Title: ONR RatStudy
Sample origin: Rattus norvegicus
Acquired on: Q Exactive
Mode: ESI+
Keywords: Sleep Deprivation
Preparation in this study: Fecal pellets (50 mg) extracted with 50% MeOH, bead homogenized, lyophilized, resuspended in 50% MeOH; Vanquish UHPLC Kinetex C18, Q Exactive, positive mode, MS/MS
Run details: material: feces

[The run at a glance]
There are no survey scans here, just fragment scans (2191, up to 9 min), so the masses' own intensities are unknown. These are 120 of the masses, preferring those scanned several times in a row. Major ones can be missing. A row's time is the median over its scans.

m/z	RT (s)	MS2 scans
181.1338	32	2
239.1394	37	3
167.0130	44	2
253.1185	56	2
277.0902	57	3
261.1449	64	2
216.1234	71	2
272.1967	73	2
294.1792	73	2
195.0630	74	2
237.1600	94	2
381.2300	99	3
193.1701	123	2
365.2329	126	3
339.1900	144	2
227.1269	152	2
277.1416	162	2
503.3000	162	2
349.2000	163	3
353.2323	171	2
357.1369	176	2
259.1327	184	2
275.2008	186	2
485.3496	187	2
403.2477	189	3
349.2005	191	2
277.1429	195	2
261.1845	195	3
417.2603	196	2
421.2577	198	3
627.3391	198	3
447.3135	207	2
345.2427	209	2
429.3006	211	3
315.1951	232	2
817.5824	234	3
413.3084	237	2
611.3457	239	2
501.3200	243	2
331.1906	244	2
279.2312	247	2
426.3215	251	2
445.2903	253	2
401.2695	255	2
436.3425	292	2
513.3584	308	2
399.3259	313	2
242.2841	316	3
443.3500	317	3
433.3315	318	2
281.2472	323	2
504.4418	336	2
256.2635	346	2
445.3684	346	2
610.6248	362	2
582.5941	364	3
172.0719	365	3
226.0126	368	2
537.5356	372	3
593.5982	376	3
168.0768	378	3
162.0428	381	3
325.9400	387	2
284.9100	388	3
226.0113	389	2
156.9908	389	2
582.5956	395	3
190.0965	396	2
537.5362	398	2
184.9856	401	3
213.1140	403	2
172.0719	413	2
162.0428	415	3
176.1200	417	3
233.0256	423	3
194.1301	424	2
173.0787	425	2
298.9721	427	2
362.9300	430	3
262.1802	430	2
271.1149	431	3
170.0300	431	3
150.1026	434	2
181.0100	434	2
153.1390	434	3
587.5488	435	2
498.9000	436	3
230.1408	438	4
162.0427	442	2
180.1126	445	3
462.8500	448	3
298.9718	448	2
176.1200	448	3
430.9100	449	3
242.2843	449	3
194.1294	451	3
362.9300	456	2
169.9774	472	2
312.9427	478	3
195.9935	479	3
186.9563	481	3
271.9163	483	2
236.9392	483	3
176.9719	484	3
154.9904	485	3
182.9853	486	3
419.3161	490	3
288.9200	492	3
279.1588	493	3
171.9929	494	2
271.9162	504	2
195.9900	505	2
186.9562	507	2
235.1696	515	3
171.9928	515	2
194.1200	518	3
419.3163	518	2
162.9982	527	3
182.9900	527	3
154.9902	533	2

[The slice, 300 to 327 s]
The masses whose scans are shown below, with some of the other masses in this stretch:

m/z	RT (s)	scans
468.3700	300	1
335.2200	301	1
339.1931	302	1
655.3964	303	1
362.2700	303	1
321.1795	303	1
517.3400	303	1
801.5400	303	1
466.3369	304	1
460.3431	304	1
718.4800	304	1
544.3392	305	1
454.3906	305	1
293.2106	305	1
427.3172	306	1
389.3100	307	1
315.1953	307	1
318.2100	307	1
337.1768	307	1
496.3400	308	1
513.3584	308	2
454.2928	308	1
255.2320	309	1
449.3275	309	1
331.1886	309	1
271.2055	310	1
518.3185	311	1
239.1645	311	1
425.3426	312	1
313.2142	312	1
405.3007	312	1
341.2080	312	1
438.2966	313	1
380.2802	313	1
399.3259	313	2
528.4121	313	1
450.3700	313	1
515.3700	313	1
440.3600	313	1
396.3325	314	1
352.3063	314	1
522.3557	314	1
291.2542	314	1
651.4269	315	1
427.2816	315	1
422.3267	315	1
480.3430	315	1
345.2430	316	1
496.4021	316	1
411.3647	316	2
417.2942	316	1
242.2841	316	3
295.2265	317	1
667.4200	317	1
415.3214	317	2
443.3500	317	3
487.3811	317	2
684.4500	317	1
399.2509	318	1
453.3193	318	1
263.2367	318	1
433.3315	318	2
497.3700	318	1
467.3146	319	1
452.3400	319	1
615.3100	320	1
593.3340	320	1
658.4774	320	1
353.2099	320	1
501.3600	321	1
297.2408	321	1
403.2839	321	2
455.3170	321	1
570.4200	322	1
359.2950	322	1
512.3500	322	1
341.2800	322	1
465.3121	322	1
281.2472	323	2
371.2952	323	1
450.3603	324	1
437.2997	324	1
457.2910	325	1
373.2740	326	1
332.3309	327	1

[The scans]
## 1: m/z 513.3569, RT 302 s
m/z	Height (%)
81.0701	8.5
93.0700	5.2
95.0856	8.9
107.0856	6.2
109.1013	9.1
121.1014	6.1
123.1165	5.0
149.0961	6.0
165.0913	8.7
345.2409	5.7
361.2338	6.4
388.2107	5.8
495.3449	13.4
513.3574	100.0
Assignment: Tentative composition C32H49O5+. A better scan would help confirm this.
Annotated peaks:
513.3574 = C32H49O5+ (precursor)
495.3449 = C32H47O4+ (H2O lost)
345.2409 = C22H33O3+
165.0913 = C10H13O2+
149.0961 = C10H13O+
123.1165 = C9H15+
109.1013 = C8H13+
107.0856 = C8H11+
95.0856 = C7H11+
93.0700 = C7H9+
81.0701 = C6H9+

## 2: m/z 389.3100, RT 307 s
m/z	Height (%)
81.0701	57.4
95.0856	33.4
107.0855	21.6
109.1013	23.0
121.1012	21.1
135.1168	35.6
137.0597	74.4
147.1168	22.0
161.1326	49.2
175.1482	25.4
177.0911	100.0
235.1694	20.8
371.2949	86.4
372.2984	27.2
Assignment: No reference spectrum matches. No formula scored well. By mass alone: 161.1326 C12H17+, 147.1168 C11H15+, 135.1168 C10H15+, 109.1013 C8H13+, 107.0855 C8H11+, 95.0856 C7H11+, 81.0701 C6H9+.

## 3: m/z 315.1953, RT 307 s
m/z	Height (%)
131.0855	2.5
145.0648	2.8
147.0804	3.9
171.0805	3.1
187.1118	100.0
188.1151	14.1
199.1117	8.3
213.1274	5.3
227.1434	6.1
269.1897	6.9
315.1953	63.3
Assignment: Putatively 1,4a-dimethyl-9-oxo-7-propan-2-yl-3,4,10,10a-tetrahydro-2H-phenanthrene-1-carboxylic acid (C20H26O3, [M+H]+): CC(C)c1ccc2c(c1)C(=O)CC1C(C)(C(=O)O)CCCC21C. Compound class: Lipids and lipid-like molecules > Prenol lipids.
Annotated peaks:
315.1953 = C20H27O3+ (precursor)
269.1897 = C19H25O+ (CH2O2 lost)
227.1434 = C16H19O+ (C4H8O2 lost)
213.1274 = C15H17O+
199.1117 = C14H15O+
187.1118 = C13H15O+
171.0805 = C12H11O+
147.0804 = C10H11O+
145.0648 = C10H9O+
131.0855 = C10H11+

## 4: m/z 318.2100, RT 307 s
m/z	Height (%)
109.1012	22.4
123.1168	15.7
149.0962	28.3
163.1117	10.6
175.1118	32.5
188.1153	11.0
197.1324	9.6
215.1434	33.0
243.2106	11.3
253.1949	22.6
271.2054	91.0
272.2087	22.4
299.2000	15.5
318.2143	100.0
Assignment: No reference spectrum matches. No formula scored well. By mass alone: 123.1168 C9H15+, 109.1012 C8H13+.

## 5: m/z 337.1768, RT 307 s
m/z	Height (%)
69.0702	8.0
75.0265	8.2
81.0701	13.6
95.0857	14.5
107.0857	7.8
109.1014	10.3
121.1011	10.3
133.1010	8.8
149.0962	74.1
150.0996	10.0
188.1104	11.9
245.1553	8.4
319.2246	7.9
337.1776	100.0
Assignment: Appears at about the same time as scan 3, and together they fit one molecule, C20H26O3, as [M+H]+ there and [M+Na]+ here. Going by this scan only: Tentatively 4-Oxoretinoic acid, CC(C=CC1=C(C)C(=O)CCC1(C)C)=CC=CC(C)=CC(=O)O or a related isomer (C20H26O3, [M+Na]+). A better scan would help confirm this.
Annotated peaks:
337.1776 = C20H26NaO3+ (precursor)
149.0962 = C10H13O+
133.1010 = C10H13+
109.1014 = C8H13+
107.0857 = C8H11+
95.0857 = C7H11+
81.0701 = C6H9+
69.0702 = C5H9+
Structure candidates for C20H26O3 [M+Na]+, most likely first:
28% 4-Oxoretinoic acid, CC(C=CC1=C(C)C(=O)CCC1(C)C)=CC=CC(C)=CC(=O)O
4% CC(C)C1=C2C3CC=C(C=O)CC(=O)C3(C)CCC2(C=O)CC1
4% Momilactone A, C=CC1(C)CCC2C(=CC3OC(=O)C4(C)C(=O)CCC2(C)C34)C1
3% DACP analog of retinoic acid, CC(=O)C1=C(C=CC(C)=CC=CC(C)=CC(=O)O)C(C)(C)CC1
61% none of these

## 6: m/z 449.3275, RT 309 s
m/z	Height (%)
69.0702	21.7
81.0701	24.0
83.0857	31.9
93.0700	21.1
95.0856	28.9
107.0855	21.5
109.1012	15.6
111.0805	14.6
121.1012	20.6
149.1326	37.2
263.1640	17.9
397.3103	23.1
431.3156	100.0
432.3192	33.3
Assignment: Tentative composition C27H45O5+. Another ion of the same compound would help confirm this.
Annotated peaks:
431.3156 = C27H43O4+ (H2O lost)
263.1640 = C16H23O3+
149.1326 = C11H17+
111.0805 = C7H11O+
109.1012 = C8H13+
107.0855 = C8H11+
95.0856 = C7H11+
93.0700 = C7H9+
83.0857 = C6H11+
81.0701 = C6H9+
69.0702 = C5H9+

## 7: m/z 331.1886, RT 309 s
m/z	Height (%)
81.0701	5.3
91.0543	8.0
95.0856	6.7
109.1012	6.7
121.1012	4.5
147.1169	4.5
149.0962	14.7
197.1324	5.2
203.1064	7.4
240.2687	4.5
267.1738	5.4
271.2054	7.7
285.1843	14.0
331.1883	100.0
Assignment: Tentative composition C20H27O4+. A better scan would help confirm this.
Annotated peaks:
331.1883 = C20H27O4+ (precursor)
285.1843 = C19H25O2+ (CH2O2 lost)
267.1738 = C19H23O+ (CH2O2 + H2O lost)
203.1064 = C13H15O2+
197.1324 = C15H17+
149.0962 = C10H13O+
147.1169 = C11H15+
109.1012 = C8H13+
95.0856 = C7H11+
91.0543 = C7H7+
81.0701 = C6H9+
Structure candidates for C20H26O4 [M+H]+, most likely first:
15% 15-Hydroxy-7-oxodehydroabietic acid, CC(C)(O)c1ccc2c(c1)C(=O)CC1C(C)(C(=O)O)CCCC21C
7% CC1(C(=O)O)CCCC2(C)C1CCC1(C)c3cocc3C(=O)CC12
78% none of these

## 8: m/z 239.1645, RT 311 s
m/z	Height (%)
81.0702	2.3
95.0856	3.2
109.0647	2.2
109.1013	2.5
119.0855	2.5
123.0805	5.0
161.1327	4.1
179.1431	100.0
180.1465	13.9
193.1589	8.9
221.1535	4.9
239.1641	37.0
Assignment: Tentatively 3,4-Dimethyl-5-pentyl-2-furanpropanoic acid, CCCCCc1oc(CCC(=O)O)c(C)c1C or a related isomer (C14H22O3, [M+H]+).
Annotated peaks:
239.1641 = C14H23O3+ (precursor)
221.1535 = C14H21O2+ (H2O lost)
193.1589 = C13H21O+ (CH2O2 lost)
179.1431 = C12H19O+ (C2H4O2 lost)
161.1327 = C12H17+ (C2H6O3 lost)
123.0805 = C8H11O+
Structure candidates for C14H22O3 [M+H]+, most likely first:
43% 3,4-Dimethyl-5-pentyl-2-furanpropanoic acid, CCCCCc1oc(CCC(=O)O)c(C)c1C
57% none of these

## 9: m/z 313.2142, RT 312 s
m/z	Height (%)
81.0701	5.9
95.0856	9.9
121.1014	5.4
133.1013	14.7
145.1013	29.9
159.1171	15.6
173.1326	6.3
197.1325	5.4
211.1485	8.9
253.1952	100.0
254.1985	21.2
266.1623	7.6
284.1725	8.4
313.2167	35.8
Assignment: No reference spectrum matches. No formula scored well. By mass alone: 173.1326 C13H17+, 159.1171 C12H15+, 145.1013 C11H13+, 133.1013 C10H13+, 95.0856 C7H11+, 81.0701 C6H9+.

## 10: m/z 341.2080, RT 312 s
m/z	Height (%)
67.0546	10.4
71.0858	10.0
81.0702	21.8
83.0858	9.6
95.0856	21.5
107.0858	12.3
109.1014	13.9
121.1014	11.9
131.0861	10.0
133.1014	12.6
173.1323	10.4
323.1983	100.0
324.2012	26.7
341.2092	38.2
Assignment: Likely formula C20H30O3 ([M+Na]+, ion C20H30NaO3+). A better scan would help confirm this.
Annotated peaks:
341.2092 = C20H30NaO3+ (precursor)
323.1983 = C20H28NaO2+ (H2O lost)
173.1323 = C13H17+
133.1014 = C10H13+
131.0861 = C10H11+
109.1014 = C8H13+
107.0858 = C8H11+
95.0856 = C7H11+
83.0858 = C6H11+
81.0702 = C6H9+
71.0858 = C5H11+
67.0546 = C5H7+
Structure candidates for C20H30O3 [M+Na]+, most likely first:
5% 12-Hydroxyabietic acid, CC(C)C1=CC2=CCC3C(C)(C(=O)O)CCCC3(C)C2CC1O
5% (Ent-7alpha)-7-Hydroxy-8(14),15-pimaradien-19-oic acid, C=CC1(C)C=C2C(O)CC3C(C)(C(=O)O)CCCC3(C)C2CC1
90% none of these

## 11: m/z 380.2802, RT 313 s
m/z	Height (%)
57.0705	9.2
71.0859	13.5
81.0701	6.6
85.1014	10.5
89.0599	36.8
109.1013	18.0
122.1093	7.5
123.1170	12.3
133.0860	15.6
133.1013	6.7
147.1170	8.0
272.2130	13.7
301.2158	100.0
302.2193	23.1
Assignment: Likely formula C22H34O4 ([M+NH4]+, ion C22H38NO4+).
Annotated peaks:
301.2158 = C20H29O2+
272.2130 = C19H28O+•
147.1170 = C11H15+
133.1013 = C10H13+
123.1170 = C9H15+
109.1013 = C8H13+
85.1014 = C6H13+
81.0701 = C6H9+
71.0859 = C5H11+
57.0705 = C4H9+
Structure candidates for C22H34O4 [M+NH4]+, most likely first:
15% CC12CCC3C(CCC4C(C)(C(=O)OCCO)CCCC34C)(CC1=O)C2
7% CC(=O)OC1CC23CCC4C(C)(C(=O)O)CCCC4(C)C2CCC1(C)C3
4% Dimethyl ent-16alpha-kaurane-17,19-dioate, COC(=O)C1CC23CCC4C(C)(C(=O)OC)CCCC4(C)C2CCC1C3
74% none of these

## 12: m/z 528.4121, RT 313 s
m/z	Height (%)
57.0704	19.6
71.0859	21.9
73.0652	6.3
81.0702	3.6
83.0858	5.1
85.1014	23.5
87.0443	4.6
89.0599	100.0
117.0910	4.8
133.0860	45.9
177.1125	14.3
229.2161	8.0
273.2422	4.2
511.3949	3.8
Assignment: Tentatively CCCCCCCCCCOCCOCCOCCOCCOCCOCCOCCOCCO or a related isomer (C26H54O9, [M+NH4]+). Likely class: Organooxygen compounds.
Annotated peaks:
273.2422 = C16H33O3+
229.2161 = C14H29O2+
177.1125 = C8H17O4+
133.0860 = C6H13O3+
117.0910 = C6H13O2+
89.0599 = C4H9O2+
87.0443 = C4H7O2+
85.1014 = C6H13+
83.0858 = C6H11+
73.0652 = C4H9O+
71.0859 = C5H11+
57.0704 = C4H9+

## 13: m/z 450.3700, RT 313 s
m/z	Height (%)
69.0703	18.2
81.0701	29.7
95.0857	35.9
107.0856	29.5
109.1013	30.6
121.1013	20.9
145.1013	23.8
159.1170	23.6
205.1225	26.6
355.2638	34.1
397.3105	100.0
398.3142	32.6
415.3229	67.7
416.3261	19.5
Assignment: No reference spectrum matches. No formula scored well. By mass alone: 159.1170 C12H15+, 145.1013 C11H13+, 109.1013 C8H13+, 107.0856 C8H11+, 95.0857 C7H11+, 81.0701 C6H9+, 69.0703 C5H9+.

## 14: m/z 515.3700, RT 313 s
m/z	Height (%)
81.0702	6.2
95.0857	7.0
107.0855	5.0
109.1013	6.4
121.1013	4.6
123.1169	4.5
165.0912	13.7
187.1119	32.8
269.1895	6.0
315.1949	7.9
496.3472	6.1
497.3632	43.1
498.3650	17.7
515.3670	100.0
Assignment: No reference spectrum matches. No formula scored well. By mass alone: 123.1169 C9H15+, 109.1013 C8H13+, 107.0855 C8H11+, 95.0857 C7H11+, 81.0702 C6H9+.

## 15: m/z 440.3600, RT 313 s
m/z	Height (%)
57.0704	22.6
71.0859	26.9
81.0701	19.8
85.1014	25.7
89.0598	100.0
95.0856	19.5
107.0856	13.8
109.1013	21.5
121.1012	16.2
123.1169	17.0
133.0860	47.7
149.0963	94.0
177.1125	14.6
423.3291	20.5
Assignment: Likely formula C22H46O7 ([M+NH4]+, ion C22H50NO7+). Likely class: Organooxygen compounds. A better scan would help confirm this.
Annotated peaks:
177.1125 = C8H17O4+
149.0963 = C10H13O+
133.0860 = C6H13O3+
123.1169 = C9H15+
109.1013 = C8H13+
107.0856 = C8H11+
95.0856 = C7H11+
89.0598 = C4H9O2+
85.1014 = C6H13+
81.0701 = C6H9+
71.0859 = C5H11+
57.0704 = C4H9+
Structure candidates for C22H46O7 [M+NH4]+, most likely first:
41% CCCCCCCCCCOCCOCCOCCOCCOCCOCCO
5% CC(C)CCCCCCCOCCOCCOCCOCCOCCOCCO
54% none of these

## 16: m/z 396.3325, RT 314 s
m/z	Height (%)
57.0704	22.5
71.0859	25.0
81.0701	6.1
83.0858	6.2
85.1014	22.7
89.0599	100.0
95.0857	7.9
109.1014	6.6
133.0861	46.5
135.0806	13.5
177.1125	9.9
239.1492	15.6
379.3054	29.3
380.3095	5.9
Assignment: Tentatively 2-[2-[2-[2-(2-decoxyethoxy)ethoxy]ethoxy]ethoxy]ethanol, CCCCCCCCCCOCCOCCOCCOCCOCCO or a related isomer (C20H42O6, [M+NH4]+). Likely class: Organooxygen compounds.
Annotated peaks:
379.3054 = C20H43O6+ (NH3 lost)
239.1492 = C10H23O6+
177.1125 = C8H17O4+
135.0806 = C9H11O+
133.0861 = C6H13O3+
109.1014 = C8H13+
95.0857 = C7H11+
89.0599 = C4H9O2+
85.1014 = C6H13+
83.0858 = C6H11+
81.0701 = C6H9+
71.0859 = C5H11+
57.0704 = C4H9+

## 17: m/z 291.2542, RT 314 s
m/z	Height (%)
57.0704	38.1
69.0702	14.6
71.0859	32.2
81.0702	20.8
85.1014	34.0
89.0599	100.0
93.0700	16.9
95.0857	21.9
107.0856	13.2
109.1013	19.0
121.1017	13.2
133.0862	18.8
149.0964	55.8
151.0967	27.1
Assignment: Tentatively 2-[2-(2-decoxyethoxy)ethoxy]ethanol, CCCCCCCCCCOCCOCCOCCO or a related isomer (C16H34O4, [M+H]+). Likely class: Organooxygen compounds.
Annotated peaks:
151.0967 = C6H15O4+
109.1013 = C8H13+
107.0856 = C8H11+
95.0857 = C7H11+
93.0700 = C7H9+
85.1014 = C6H13+
81.0702 = C6H9+
71.0859 = C5H11+
69.0702 = C5H9+
57.0704 = C4H9+

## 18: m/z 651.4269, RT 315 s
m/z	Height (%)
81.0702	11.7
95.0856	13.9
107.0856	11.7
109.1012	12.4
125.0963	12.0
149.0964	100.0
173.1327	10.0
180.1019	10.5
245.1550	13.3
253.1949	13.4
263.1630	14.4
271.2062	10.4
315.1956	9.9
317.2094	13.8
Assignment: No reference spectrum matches. No formula scored well. By mass alone: 173.1327 C13H17+, 149.0964 C10H13O+, 109.1012 C8H13+, 107.0856 C8H11+, 95.0856 C7H11+, 81.0702 C6H9+.

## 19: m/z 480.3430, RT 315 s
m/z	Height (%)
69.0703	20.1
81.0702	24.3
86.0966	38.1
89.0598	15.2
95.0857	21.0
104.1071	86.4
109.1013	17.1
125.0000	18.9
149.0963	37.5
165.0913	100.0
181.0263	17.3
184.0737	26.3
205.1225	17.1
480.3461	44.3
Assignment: Likely formula C24H50NO6P ([M+H]+, ion C24H51NO6P+). A better scan would help confirm this.
Annotated peaks:
480.3461 = C24H51NO6P+ (precursor)
205.1225 = C13H17O2+
184.0737 = C5H15NO4P+
181.0263 = C5H10O5P+
165.0913 = C10H13O2+
149.0963 = C10H13O+
125.0000 = C2H6O4P+
109.1013 = C8H13+
104.1071 = C5H14NO+
95.0857 = C7H11+
86.0966 = C5H12N+
81.0702 = C6H9+
69.0703 = C5H9+

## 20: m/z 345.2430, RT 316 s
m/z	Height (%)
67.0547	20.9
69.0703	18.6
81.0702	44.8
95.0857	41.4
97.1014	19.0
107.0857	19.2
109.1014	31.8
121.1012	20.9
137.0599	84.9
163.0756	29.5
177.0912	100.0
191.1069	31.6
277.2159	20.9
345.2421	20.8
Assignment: Tentative composition C22H33O3+.
Annotated peaks:
345.2421 = C22H33O3+ (precursor)
277.2159 = C18H29O2+ (C4H4O lost)
191.1069 = C12H15O2+
177.0912 = C11H13O2+
163.0756 = C10H11O2+
137.0599 = C8H9O2+
109.1014 = C8H13+
107.0857 = C8H11+
97.1014 = C7H13+
95.0857 = C7H11+
81.0702 = C6H9+
69.0703 = C5H9+
67.0547 = C5H7+

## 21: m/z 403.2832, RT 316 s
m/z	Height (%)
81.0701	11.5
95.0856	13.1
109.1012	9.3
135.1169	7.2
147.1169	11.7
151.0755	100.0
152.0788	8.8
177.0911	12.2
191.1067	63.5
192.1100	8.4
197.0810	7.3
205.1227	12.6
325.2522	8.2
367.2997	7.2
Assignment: Likely formula C25H38O4 ([M+H]+, ion C25H39O4+). Likely class: Prenol lipids.
Annotated peaks:
325.2522 = C23H33O+ (C2H6O3 lost)
205.1227 = C13H17O2+
197.0810 = C10H13O4+
191.1067 = C12H15O2+
177.0911 = C11H13O2+
151.0755 = C9H11O2+
147.1169 = C11H15+
135.1169 = C10H15+
109.1012 = C8H13+
95.0856 = C7H11+
81.0701 = C6H9+

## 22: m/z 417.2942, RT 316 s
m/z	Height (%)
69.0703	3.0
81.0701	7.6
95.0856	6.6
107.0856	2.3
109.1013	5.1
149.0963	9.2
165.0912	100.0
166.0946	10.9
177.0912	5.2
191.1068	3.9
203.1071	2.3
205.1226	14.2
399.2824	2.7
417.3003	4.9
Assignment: Likely formula C21H40N2O6 ([M+H]+, ion C21H41N2O6+). A better scan would help confirm this.
Annotated peaks:
417.3003 = C21H41N2O6+ (precursor)
205.1226 = C13H17O2+
177.0912 = C11H13O2+
165.0912 = C10H13O2+
149.0963 = C10H13O+
109.1013 = C8H13+
95.0856 = C7H11+
81.0701 = C6H9+
Structure candidates for C21H40N2O6 [M+H]+, most likely first:
8% CCCCCCCCCCCCCC(O)CC(=O)NCC(=O)NC(CO)C(=O)O (in silico)
3% CC(C)CCCCCCCCCCC(O)CC(=O)NCC(=O)NC(CO)C(=O)O (in silico)
89% none of these

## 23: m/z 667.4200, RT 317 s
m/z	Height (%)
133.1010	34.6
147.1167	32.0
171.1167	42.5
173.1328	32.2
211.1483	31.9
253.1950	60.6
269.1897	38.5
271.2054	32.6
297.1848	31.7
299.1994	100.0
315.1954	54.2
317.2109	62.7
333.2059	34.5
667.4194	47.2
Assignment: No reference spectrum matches. Candidate ion formulas, none certain: C40H59O8+ 0.15. By mass alone: 173.1328 C13H17+, 171.1167 C13H15+, 147.1167 C11H15+, 133.1010 C10H13+.

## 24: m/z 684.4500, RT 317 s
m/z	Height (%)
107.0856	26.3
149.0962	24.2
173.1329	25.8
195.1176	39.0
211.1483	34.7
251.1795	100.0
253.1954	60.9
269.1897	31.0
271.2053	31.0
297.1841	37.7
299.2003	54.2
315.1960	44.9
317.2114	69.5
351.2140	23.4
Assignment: Tentative composition C40H62NO8+.
Annotated peaks:
317.2114 = C20H29O3+
315.1960 = C20H27O3+
299.2003 = C20H27O2+
297.1841 = C20H25O2+
271.2053 = C19H27O+
269.1897 = C19H25O+
253.1954 = C19H25+
251.1795 = C19H23+
211.1483 = C16H19+
195.1176 = C15H15+
173.1329 = C13H17+
149.0962 = C10H13O+
107.0856 = C8H11+

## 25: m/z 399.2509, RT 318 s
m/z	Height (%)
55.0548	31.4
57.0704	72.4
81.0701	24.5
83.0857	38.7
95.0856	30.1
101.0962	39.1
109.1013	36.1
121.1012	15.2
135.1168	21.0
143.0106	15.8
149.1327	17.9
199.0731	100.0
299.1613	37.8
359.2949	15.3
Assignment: [M+H]+ of C18H39O7P; best candidate, uncertain: Tri(butoxyethyl)phosphate, CCCCOCCOP(=O)(OCCOCCCC)OCCOCCCC.
Annotated peaks:
299.1613 = C12H28O6P+
199.0731 = C6H16O5P+
149.1327 = C11H17+
143.0106 = C2H8O5P+
135.1168 = C10H15+
109.1013 = C8H13+
101.0962 = C6H13O+
95.0856 = C7H11+
83.0857 = C6H11+
81.0701 = C6H9+
57.0704 = C4H9+
55.0548 = C4H7+
Structure candidates for C18H39O7P [M+H]+, most likely first:
67% Tri(butoxyethyl)phosphate, CCCCOCCOP(=O)(OCCOCCCC)OCCOCCCC
3% tris[2-(2-methylpropoxy)ethyl] phosphate, CC(C)COCCOP(=O)(OCCOCC(C)C)OCCOCC(C)C
3% tris(2-butan-2-yloxyethyl) phosphate, CCC(C)OCCOP(=O)(OCCOC(C)CC)OCCOC(C)CC
27% none of these

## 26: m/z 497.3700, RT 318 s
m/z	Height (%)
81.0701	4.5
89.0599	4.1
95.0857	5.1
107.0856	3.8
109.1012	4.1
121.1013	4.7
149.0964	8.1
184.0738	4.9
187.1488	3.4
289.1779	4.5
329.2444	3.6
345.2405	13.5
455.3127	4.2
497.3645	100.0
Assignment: Appears at about the same time as scan 19, and together they fit one molecule, C24H50NO6P, as [M+H]+ there and [M+NH4]+ here. From this scan alone: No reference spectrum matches. No formula scored well. By mass alone: 149.0964 C10H13O+, 109.1012 C8H13+, 107.0856 C8H11+, 95.0857 C7H11+, 89.0599 C4H9O2+, 81.0701 C6H9+.

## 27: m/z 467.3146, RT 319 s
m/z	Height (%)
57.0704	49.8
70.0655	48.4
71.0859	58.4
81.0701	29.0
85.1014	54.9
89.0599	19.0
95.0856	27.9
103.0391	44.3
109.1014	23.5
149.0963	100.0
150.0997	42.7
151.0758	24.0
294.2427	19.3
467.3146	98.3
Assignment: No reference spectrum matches. No formula scored well. By mass alone: 109.1014 C8H13+, 103.0391 C4H7O3+, 95.0856 C7H11+, 89.0599 C4H9O2+, 85.1014 C6H13+, 81.0701 C6H9+, 71.0859 C5H11+, 70.0655 C4H8N+, 57.0704 C4H9+.

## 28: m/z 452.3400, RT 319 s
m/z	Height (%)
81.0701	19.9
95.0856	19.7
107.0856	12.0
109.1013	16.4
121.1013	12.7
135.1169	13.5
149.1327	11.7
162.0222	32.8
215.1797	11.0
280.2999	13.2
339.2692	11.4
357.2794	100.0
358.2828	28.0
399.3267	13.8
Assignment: Tentatively CC(=O)OC1CC2CC(O)CCC2(C)C2CCC3(C)C(C(C)CCC(=O)O)CCC3C12 or a related isomer (C26H42O5, [M+NH4]+). Likely class: Steroids and steroid derivatives.
Annotated peaks:
357.2794 = C24H37O2+
339.2692 = C24H35O+
280.2999 = C19H38N+
215.1797 = C16H23+
149.1327 = C11H17+
135.1169 = C10H15+
109.1013 = C8H13+
107.0856 = C8H11+
95.0856 = C7H11+
81.0701 = C6H9+
Structure candidates for C26H42O5 [M+NH4]+, most likely first:
19% CC(=O)OC1CC2CC(O)CCC2(C)C2CCC3(C)C(C(C)CCC(=O)O)CCC3C12
13% CC(=O)OC1CC2C(CCC3CC(O)CCC32C)C2CCC(C(C)CCC(=O)O)C12C
3% CC(=O)OC1CCC2(C)C(C1)CC(O)C1C2CCC2(C)C(C(C)CCC(=O)O)CCC12
65% none of these

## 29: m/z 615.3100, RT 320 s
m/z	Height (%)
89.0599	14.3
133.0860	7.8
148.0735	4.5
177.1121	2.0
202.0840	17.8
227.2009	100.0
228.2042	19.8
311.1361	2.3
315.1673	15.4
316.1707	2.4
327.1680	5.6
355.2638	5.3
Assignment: Likely formula C33H44N4O6 ([M+Na]+, ion C33H44N4NaO6+).
Annotated peaks:
355.2638 = C24H35O2+
227.2009 = C14H27O2+
202.0840 = C10H13NNaO2+
148.0735 = C7H11NNaO+

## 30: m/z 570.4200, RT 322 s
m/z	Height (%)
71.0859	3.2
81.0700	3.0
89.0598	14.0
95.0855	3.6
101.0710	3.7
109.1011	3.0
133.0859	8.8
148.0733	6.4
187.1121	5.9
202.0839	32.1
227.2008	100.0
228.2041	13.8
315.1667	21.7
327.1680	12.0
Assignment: Tentatively CCCCCCCCCCCC(=O)OCCOCCOCCOCCOCCOCCOCCOCCO or a related isomer (C28H56O10, [M+NH4]+). Likely class: Fatty Acyls.
Annotated peaks:
315.1667 = C12H27O9+
227.2008 = C14H27O2+
187.1121 = C13H15O+
133.0859 = C6H13O3+
89.0598 = C4H9O2+

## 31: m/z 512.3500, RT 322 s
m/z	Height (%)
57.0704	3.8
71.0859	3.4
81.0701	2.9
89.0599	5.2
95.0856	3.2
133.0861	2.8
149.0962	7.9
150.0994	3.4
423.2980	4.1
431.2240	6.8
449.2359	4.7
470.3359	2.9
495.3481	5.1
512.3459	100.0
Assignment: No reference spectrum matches. No formula scored well. By mass alone: 95.0856 C7H11+, 89.0599 C4H9O2+, 81.0701 C6H9+, 71.0859 C5H11+, 57.0704 C4H9+.

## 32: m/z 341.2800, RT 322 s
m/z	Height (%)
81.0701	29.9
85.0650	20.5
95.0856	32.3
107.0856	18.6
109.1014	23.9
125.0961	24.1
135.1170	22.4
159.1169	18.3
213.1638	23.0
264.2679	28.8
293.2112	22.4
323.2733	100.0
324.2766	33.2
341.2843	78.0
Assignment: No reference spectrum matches. No formula scored well. By mass alone: 135.1170 C10H15+, 109.1014 C8H13+, 107.0856 C8H11+, 95.0856 C7H11+, 81.0701 C6H9+.

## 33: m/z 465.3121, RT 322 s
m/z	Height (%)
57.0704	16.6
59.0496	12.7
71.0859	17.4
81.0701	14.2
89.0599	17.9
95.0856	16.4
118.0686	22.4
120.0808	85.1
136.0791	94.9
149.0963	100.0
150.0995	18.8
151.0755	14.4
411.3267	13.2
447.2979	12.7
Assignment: Tentative composition C26H45N2O3S+. A better scan would help confirm this.
Annotated peaks:
151.0755 = C9H11O2+
149.0963 = C10H13O+
136.0791 = C5H14NOS+
120.0808 = C8H10N+
118.0686 = C5H12NS+
95.0856 = C7H11+
81.0701 = C6H9+
71.0859 = C5H11+
59.0496 = C3H7O+
57.0704 = C4H9+
Structure candidates for C26H44N2O3S [M+H]+, most likely first:
11% CCCCCCCCCCCC(=O)NC(Cc1ccccc1)C(=O)NC(CO)CCSC (in silico)
89% none of these

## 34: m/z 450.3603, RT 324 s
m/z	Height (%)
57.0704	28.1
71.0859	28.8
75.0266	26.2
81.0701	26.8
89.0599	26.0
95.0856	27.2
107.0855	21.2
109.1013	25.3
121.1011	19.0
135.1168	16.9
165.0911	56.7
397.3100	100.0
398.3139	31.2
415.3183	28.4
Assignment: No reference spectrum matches. No formula scored well. By mass alone: 135.1168 C10H15+, 109.1013 C8H13+, 107.0855 C8H11+, 95.0856 C7H11+, 89.0599 C4H9O2+, 81.0701 C6H9+, 71.0859 C5H11+, 57.0704 C4H9+.

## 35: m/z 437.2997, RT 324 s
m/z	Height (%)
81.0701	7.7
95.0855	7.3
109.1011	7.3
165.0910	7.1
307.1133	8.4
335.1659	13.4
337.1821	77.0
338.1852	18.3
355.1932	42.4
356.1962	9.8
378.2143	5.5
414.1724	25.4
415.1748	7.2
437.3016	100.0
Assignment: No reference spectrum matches. No formula scored well. By mass alone: 109.1011 C8H13+, 95.0855 C7H11+, 81.0701 C6H9+.

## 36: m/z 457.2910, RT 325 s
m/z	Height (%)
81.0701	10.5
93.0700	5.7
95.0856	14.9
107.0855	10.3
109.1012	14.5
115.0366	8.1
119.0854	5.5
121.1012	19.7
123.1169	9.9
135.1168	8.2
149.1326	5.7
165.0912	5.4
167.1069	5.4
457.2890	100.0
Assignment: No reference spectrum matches. Candidate ion formulas, none certain: C23H41N2O7+ 0.56. If right, neutral C23H40N2O7, [M+H]+. If C23H41N2O7+: fragments: 167.1069 C10H15O2+, 165.0912 C10H13O2+, 149.1326 C11H17+, 135.1168 C10H15+, 123.1169 C9H15+, 119.0854 C9H11+, 109.1012 C8H13+, 107.0855 C8H11+, 95.0856 C7H11+, 93.0700 C7H9+, 81.0701 C6H9+.

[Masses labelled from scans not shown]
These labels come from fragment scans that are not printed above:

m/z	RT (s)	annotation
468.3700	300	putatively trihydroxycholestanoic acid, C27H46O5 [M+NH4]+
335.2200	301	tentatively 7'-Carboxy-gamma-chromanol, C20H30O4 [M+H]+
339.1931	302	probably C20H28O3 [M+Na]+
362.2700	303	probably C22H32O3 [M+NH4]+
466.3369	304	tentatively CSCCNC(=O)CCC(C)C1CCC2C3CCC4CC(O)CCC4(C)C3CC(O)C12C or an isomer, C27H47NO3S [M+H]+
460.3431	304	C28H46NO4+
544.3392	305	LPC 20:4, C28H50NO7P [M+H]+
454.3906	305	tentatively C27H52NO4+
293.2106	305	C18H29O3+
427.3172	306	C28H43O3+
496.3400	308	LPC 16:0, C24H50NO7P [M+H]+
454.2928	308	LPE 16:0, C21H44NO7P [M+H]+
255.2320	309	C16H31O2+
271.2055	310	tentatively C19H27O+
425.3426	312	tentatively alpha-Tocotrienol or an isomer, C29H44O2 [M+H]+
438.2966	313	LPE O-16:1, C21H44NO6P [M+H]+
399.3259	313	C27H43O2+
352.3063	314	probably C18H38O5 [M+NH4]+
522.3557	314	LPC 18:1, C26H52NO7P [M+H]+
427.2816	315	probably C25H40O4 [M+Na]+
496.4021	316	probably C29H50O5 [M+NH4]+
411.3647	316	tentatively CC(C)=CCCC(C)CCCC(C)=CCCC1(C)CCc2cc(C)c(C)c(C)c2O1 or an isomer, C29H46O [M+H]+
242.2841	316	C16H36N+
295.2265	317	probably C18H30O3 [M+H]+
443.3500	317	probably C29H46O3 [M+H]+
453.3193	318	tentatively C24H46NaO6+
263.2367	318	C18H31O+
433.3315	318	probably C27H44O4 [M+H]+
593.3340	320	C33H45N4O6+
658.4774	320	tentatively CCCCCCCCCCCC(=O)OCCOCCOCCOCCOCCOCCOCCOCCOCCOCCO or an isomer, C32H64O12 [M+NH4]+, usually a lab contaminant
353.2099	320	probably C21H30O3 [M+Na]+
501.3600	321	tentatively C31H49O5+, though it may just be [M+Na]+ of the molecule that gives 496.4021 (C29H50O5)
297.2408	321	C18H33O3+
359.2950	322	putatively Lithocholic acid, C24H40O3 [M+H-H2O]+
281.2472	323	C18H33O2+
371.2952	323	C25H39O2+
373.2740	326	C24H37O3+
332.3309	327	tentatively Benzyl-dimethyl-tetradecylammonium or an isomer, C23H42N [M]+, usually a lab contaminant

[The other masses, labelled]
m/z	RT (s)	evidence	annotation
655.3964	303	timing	probably [2M+Na]+ of the molecule that gives 339.1931 (C20H28O3)
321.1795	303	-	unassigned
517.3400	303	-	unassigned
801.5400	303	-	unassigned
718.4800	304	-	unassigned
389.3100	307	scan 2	unassigned
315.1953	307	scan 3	putatively 1,4a-dimethyl-9-oxo-7-propan-2-yl-3,4,10,10a-tetrahydro-2H-phenanthrene-1-carboxylic acid, C20H26O3 [M+H]+
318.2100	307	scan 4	unassigned
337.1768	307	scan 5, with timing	tentatively 4-Oxoretinoic acid or an isomer, C20H26O3 [M+Na]+, though it may just be [M+Na]+ of the molecule that gives 315.1953 (C20H26O3)
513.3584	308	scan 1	tentatively C32H49O5+
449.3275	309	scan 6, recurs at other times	tentatively C27H45O5+ (perhaps background, or a peak's tail)
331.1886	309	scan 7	tentatively C20H27O4+
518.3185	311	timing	probably [M+Na]+ of the molecule that gives 496.3400 (LPC 16:0)
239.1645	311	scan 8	tentatively 3,4-Dimethyl-5-pentyl-2-furanpropanoic acid or an isomer, C14H22O3 [M+H]+
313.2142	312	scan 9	unassigned
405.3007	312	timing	probably [M+H]+ of the molecule that gives 427.2816 (C25H40O4)
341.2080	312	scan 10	probably C20H30O3 [M+Na]+
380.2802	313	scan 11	probably C22H34O4 [M+NH4]+
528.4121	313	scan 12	tentatively CCCCCCCCCCOCCOCCOCCOCCOCCOCCOCCOCCO or an isomer, C26H54O9 [M+NH4]+, usually a lab contaminant
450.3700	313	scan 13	unassigned
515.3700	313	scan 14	unassigned
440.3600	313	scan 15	probably C22H46O7 [M+NH4]+
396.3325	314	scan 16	tentatively 2-[2-[2-[2-(2-decoxyethoxy)ethoxy]ethoxy]ethoxy]ethanol or an isomer, C20H42O6 [M+NH4]+, usually a lab contaminant
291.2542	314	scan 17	tentatively 2-[2-(2-decoxyethoxy)ethoxy]ethanol or an isomer, C16H34O4 [M+H]+, usually a lab contaminant
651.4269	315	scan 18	unassigned
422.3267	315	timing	probably [M+NH4]+ of the molecule that gives 427.2816 (C25H40O4)
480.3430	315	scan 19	probably C24H50NO6P [M+H]+
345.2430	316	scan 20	tentatively C22H33O3+
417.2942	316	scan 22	probably C21H40N2O6 [M+H]+
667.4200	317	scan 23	unassigned
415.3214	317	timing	probably [M+H-H2O]+ of the molecule that gives 433.3315 (C27H44O4)
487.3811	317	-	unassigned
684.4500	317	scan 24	tentatively C40H62NO8+
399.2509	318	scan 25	tentatively Tri(butoxyethyl)phosphate, C18H39O7P [M+H]+, usually a lab contaminant
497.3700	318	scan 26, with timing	probably [M+NH4]+ of the molecule that gives 480.3430 (C24H50NO6P)
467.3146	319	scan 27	unassigned
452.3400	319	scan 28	tentatively CC(=O)OC1CC2CC(O)CCC2(C)C2CCC3(C)C(C(C)CCC(=O)O)CCC3C12 or an isomer, C26H42O5 [M+NH4]+
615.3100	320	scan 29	probably C33H44N4O6 [M+Na]+
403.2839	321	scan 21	probably C25H38O4 [M+H]+
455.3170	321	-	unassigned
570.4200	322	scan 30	tentatively CCCCCCCCCCCC(=O)OCCOCCOCCOCCOCCOCCOCCOCCO or an isomer, C28H56O10 [M+NH4]+, usually a lab contaminant
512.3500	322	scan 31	unassigned
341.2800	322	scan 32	unassigned
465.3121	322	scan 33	tentatively C26H45N2O3S+
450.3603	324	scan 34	unassigned
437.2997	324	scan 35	unassigned
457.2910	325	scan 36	unassigned

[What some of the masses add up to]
- At 302 s, 2 masses probably come from one molecule, C20H28O3: 339.1931 [M+Na]+ and 655.3964 [2M+Na]+.
- At 308 s, 2 masses probably come from one molecule, LPC 16:0 (C24H50NO7P): 496.3400 [M+H]+ and 518.3185 [M+Na]+.
- At 315 s, 3 masses probably come from one molecule, C25H40O4: 427.2816 [M+Na]+, 405.3007 [M+H]+ and 422.3267 [M+NH4]+.
- At 315 s, 2 masses probably come from one molecule, C24H50NO6P: 480.3430 [M+H]+ and 497.3700 [M+NH4]+.
- At 318 s, 2 masses probably come from one molecule, C27H44O4: 433.3315 [M+H]+ and 415.3214 [M+H-H2O]+.